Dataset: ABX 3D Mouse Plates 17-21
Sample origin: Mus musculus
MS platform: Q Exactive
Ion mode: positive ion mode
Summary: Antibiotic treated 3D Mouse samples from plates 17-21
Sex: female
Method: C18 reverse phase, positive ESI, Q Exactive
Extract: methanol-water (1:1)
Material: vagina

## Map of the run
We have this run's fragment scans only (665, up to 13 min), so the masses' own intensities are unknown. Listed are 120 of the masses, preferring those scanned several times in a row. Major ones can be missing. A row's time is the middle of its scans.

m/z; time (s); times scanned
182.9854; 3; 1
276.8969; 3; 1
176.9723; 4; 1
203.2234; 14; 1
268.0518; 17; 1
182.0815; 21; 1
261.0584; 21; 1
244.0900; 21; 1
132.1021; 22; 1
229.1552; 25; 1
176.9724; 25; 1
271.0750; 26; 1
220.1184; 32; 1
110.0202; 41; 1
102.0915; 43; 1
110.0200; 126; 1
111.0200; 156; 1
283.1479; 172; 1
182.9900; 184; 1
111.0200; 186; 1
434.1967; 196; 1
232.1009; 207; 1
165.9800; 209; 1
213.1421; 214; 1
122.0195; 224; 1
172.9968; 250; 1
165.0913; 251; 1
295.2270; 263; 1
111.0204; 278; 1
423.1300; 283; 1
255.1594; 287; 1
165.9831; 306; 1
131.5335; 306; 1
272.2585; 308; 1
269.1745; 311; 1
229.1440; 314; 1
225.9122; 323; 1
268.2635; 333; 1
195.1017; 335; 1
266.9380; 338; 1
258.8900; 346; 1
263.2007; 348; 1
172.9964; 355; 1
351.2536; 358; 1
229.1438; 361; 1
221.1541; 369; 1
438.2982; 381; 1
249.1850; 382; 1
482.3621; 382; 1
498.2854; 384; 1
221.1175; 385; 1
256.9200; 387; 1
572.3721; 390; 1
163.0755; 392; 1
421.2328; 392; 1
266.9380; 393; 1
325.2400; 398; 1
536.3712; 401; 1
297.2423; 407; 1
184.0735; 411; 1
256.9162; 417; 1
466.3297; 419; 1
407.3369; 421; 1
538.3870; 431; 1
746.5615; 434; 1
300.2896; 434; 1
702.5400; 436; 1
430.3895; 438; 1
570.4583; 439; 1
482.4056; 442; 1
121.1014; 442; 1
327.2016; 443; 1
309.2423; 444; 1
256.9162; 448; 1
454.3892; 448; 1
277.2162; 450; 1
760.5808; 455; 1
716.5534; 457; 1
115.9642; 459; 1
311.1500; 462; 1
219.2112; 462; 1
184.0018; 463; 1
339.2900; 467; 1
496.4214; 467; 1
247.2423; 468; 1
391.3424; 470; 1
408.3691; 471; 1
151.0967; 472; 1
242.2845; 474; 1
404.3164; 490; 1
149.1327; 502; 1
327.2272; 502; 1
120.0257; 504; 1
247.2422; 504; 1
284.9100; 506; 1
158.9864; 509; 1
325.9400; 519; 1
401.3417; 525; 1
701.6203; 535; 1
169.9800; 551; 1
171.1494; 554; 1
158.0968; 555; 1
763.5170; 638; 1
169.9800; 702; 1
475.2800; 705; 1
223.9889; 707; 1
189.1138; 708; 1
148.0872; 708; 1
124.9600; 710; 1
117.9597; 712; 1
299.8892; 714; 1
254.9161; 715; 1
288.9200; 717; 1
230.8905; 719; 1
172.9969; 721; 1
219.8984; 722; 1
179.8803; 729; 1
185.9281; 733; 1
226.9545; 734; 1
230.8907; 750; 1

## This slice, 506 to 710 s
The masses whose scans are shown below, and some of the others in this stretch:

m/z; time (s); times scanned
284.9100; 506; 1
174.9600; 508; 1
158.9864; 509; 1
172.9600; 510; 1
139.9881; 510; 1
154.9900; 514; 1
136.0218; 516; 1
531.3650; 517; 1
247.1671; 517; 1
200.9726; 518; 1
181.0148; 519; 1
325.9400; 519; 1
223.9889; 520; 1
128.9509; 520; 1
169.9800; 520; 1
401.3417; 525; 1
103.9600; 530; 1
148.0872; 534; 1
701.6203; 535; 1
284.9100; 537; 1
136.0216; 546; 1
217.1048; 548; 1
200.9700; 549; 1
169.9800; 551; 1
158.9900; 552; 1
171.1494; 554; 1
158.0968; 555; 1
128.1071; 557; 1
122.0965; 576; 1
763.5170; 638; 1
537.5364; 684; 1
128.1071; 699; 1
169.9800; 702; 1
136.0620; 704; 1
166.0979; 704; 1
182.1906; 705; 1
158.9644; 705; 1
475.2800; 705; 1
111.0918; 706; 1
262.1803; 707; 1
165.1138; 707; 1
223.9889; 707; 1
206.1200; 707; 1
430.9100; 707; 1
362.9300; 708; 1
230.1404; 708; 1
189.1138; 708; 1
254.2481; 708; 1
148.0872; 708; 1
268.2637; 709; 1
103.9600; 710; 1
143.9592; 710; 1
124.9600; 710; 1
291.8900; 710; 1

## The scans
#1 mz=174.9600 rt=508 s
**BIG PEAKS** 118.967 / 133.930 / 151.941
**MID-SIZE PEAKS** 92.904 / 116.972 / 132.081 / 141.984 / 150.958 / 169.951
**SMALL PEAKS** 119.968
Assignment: Likely inorganic or metal-containing ion.

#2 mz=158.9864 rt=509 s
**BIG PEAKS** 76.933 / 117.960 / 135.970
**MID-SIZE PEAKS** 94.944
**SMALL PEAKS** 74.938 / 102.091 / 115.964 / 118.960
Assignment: Likely inorganic or metal-containing ion.

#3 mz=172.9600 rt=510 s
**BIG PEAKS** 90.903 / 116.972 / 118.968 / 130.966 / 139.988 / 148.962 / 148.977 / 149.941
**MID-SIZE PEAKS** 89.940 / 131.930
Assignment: Likely inorganic or metal-containing ion.

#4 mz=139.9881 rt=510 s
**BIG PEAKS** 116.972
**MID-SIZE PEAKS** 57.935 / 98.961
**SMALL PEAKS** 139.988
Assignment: Likely inorganic or metal-containing ion.

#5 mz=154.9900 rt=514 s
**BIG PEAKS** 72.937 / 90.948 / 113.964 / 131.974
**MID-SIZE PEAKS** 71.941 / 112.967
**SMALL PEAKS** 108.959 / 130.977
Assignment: Likely inorganic or metal-containing ion.

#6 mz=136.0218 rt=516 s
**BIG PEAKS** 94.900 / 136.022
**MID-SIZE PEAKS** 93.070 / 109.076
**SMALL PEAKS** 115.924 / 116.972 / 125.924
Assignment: Likely inorganic or metal-containing ion. A better scan would help confirm this.

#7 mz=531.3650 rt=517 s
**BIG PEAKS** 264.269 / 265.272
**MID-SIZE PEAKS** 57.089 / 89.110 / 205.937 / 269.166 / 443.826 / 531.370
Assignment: Ion formula probably C30H52NaO6+. A better scan would help confirm this. Much of the strong signal is not assigned to this ion.

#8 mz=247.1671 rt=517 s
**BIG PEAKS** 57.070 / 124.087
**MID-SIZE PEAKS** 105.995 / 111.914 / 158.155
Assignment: Ion formula C12H19N6+; adduct and structure open. A better scan would help confirm this.
Fragment ions:
- 124.087 C6H10N3+
- 57.070 C4H9+

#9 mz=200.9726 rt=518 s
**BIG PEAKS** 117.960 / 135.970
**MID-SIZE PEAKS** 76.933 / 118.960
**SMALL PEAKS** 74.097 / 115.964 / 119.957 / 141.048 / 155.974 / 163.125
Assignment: Likely inorganic or metal-containing ion.

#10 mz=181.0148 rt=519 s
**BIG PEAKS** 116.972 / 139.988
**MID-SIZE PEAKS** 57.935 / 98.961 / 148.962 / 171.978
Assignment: Likely inorganic or metal-containing ion.

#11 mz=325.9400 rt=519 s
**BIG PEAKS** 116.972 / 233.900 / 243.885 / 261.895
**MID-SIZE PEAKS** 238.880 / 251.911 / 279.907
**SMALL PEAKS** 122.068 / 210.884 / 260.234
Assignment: Likely inorganic or metal-containing ion.

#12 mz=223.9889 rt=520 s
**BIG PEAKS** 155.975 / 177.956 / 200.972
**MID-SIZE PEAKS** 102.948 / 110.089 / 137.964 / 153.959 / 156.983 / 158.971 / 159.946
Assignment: Likely inorganic or metal-containing ion.

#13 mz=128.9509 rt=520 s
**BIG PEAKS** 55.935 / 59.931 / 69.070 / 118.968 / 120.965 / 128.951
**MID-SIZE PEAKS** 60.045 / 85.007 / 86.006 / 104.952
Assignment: Likely inorganic or metal-containing ion.

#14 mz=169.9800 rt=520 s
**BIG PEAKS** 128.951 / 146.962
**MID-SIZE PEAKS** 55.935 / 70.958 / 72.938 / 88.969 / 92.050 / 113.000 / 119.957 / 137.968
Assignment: Likely inorganic or metal-containing ion.

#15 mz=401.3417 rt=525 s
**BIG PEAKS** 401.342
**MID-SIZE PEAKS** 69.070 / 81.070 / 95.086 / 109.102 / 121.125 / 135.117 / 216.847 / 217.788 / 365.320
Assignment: Ion formula C27H45O2+; adduct and structure open.

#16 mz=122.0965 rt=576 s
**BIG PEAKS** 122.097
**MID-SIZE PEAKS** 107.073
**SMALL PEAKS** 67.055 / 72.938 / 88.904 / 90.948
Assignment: Likely formula C8H11N ([M+H]+, ion C8H12N+).
Fragment ions:
- 122.097 C8H12N+ precursor
- 107.073 C7H9N+•
- 67.055 C5H7+
Possible structures for C8H11N [M+H]+ (probability):
- 0.49 N,N-Dimethylaniline, CN(C)c1ccccc1
- 0.05 2-methylidene-5-propan-2-ylpyrrole, C=C1C=CC(C(C)C)=N1
- 0.03 2-ethylidene-4-methyl-1H-pyridine, CC=C1C=C(C)C=CN1
- 0.43 not listed

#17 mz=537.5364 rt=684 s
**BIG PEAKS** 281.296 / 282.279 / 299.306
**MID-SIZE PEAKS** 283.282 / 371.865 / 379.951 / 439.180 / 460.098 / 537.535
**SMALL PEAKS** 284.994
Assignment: Likely formula C34H68N2O2 ([M+H]+, ion C34H69N2O2+). Class: Fatty Acyls.
Fragment ions:
- 537.535 C34H69N2O2+ precursor
- 299.306 C18H39N2O+
- 282.279 C18H36NO+
- 281.296 C18H37N2+
Possible structures for C34H68N2O2 [M+H]+ (probability):
- 0.57 N-[2-(hexadecanoylamino)ethyl]hexadecanamide, CCCCCCCCCCCCCCCC(=O)NCCNC(=O)CCCCCCCCCCCCCCC
- 0.43 not listed

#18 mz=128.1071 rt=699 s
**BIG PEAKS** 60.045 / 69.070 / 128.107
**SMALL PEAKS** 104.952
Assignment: Likely formula C7H13NO ([M+H]+, ion C7H14NO+).
Fragment ions:
- 128.107 C7H14NO+ precursor
- 69.070 C5H9+
- 60.045 C2H6NO+

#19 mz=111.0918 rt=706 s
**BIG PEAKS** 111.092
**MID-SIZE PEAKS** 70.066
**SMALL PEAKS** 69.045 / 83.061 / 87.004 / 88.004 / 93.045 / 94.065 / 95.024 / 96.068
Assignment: Ion formula C6H11N2+; adduct and structure open.
Fragment ions:
- 111.092 C6H11N2+ precursor
- 83.061 C4H7N2+
- 70.066 C4H8N+
- 69.045 C3H5N2+

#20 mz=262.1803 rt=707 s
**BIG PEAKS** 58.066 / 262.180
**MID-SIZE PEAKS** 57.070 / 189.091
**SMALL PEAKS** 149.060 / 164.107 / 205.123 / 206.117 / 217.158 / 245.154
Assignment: Ion formula C16H24NO2+; adduct and structure open.
Fragment ions:
- 262.180 C16H24NO2+ precursor
- 245.154 C16H21O2+
- 217.158 C15H21O+
- 206.117 C12H16NO2+
- 205.123 C13H17O2+
- 189.091 C12H13O2+
- 164.107 C10H14NO+
- 149.060 C9H9O2+
- 58.066 C3H8N+
- 57.070 C4H9+

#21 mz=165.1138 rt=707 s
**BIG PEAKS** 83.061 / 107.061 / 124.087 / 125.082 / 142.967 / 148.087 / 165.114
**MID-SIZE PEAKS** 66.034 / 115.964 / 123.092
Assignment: Ion formula C8H13N4+; adduct and structure open.
Fragment ions:
- 165.114 C8H13N4+ precursor
- 148.087 C8H10N3+
- 125.082 C5H9N4+
- 124.087 C6H10N3+
- 123.092 C7H11N2+
- 107.061 C6H7N2+
- 83.061 C4H7N2+
- 66.034 C4H4N+

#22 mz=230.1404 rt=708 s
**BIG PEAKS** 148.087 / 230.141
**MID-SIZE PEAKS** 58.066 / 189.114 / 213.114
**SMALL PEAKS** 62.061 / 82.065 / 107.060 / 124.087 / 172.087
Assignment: Ion formula C12H16N5+; adduct and structure open.
Fragment ions:
- 230.141 C12H16N5+ precursor
- 213.114 C12H13N4+
- 189.114 C10H13N4+
- 172.087 C10H10N3+
- 148.087 C8H10N3+
- 124.087 C6H10N3+
- 107.060 C6H7N2+
- 58.066 C3H8N+

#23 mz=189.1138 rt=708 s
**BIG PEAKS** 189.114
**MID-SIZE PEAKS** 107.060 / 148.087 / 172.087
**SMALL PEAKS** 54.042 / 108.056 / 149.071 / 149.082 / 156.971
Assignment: Ion formula C10H13N4+; adduct and structure open. May be an in-source fragment.
Fragment ions:
- 189.114 C10H13N4+ precursor
- 172.087 C10H10N3+
- 149.082 C7H9N4+
- 148.087 C8H10N3+
- 108.056 C5H6N3+
- 107.060 C6H7N2+

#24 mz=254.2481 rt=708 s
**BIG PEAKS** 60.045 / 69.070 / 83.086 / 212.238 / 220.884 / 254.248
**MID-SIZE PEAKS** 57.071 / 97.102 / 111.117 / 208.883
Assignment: Ion formula C16H32NO+; adduct and structure open.
Fragment ions:
- 254.248 C16H32NO+ precursor
- 212.238 C14H30N+
- 111.117 C8H15+
- 97.102 C7H13+
- 83.086 C6H11+
- 69.070 C5H9+
- 60.045 C2H6NO+
- 57.071 C4H9+
Possible structures (probability):
- 0.19 N-[(Z)-tetradec-9-enyl]acetamide, CCCCC=CCCCCCCCCNC(C)=O as [M+H]+
- 0.04 N-(3-hydroxytetradecan-2-yl)acetamide, CCCCCCCCCCCC(O)C(C)NC(C)=O as [M+H-H2O]+
- 0.77 not listed

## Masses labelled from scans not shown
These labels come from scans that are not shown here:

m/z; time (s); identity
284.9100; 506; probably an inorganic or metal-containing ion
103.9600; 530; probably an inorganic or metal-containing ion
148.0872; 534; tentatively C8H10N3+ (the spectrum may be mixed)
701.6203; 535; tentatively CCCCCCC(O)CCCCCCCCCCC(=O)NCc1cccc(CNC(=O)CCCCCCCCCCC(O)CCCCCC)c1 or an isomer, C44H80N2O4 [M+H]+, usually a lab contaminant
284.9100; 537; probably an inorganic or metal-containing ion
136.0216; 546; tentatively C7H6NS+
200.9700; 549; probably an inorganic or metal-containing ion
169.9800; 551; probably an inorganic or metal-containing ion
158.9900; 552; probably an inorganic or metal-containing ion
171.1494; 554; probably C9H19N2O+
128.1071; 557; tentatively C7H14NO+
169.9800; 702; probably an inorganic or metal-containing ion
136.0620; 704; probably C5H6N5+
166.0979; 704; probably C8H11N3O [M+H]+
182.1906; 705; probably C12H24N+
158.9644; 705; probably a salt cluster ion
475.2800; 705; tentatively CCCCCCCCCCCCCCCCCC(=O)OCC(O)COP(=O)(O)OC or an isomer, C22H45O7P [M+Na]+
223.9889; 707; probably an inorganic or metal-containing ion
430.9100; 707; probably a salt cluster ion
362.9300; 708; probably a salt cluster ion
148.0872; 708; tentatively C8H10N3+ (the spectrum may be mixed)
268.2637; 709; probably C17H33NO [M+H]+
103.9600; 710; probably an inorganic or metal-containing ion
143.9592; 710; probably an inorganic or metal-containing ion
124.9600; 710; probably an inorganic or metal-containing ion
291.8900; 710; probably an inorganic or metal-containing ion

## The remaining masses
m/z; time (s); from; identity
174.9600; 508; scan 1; probably an inorganic or metal-containing ion
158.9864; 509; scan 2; probably an inorganic or metal-containing ion
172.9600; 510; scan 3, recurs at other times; probably an inorganic or metal-containing ion (perhaps background, or a peak's tail)
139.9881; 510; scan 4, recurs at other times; probably an inorganic or metal-containing ion (perhaps background, or a peak's tail)
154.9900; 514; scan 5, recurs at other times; probably an inorganic or metal-containing ion (perhaps background, or a peak's tail)
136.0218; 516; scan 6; probably an inorganic or metal-containing ion
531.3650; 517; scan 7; tentatively C30H52NaO6+ (the spectrum may be mixed)
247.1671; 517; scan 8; probably C12H19N6+
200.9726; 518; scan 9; probably an inorganic or metal-containing ion
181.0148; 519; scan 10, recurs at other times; probably an inorganic or metal-containing ion (perhaps background, or a peak's tail)
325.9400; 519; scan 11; probably an inorganic or metal-containing ion
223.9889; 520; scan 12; probably an inorganic or metal-containing ion
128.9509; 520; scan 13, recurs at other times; probably an inorganic or metal-containing ion (perhaps background, or a peak's tail)
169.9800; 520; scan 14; probably an inorganic or metal-containing ion
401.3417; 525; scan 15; probably C27H45O2+
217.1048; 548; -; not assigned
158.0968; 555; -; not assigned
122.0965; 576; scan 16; probably C8H11N [M+H]+
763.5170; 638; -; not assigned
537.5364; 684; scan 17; probably C34H68N2O2 [M+H]+
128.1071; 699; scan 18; probably C7H13NO [M+H]+
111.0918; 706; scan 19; C6H11N2+
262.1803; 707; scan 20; C16H24NO2+
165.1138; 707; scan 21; C8H13N4+
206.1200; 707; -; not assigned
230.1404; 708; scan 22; C12H16N5+
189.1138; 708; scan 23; C10H13N4+
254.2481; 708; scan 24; C16H32NO+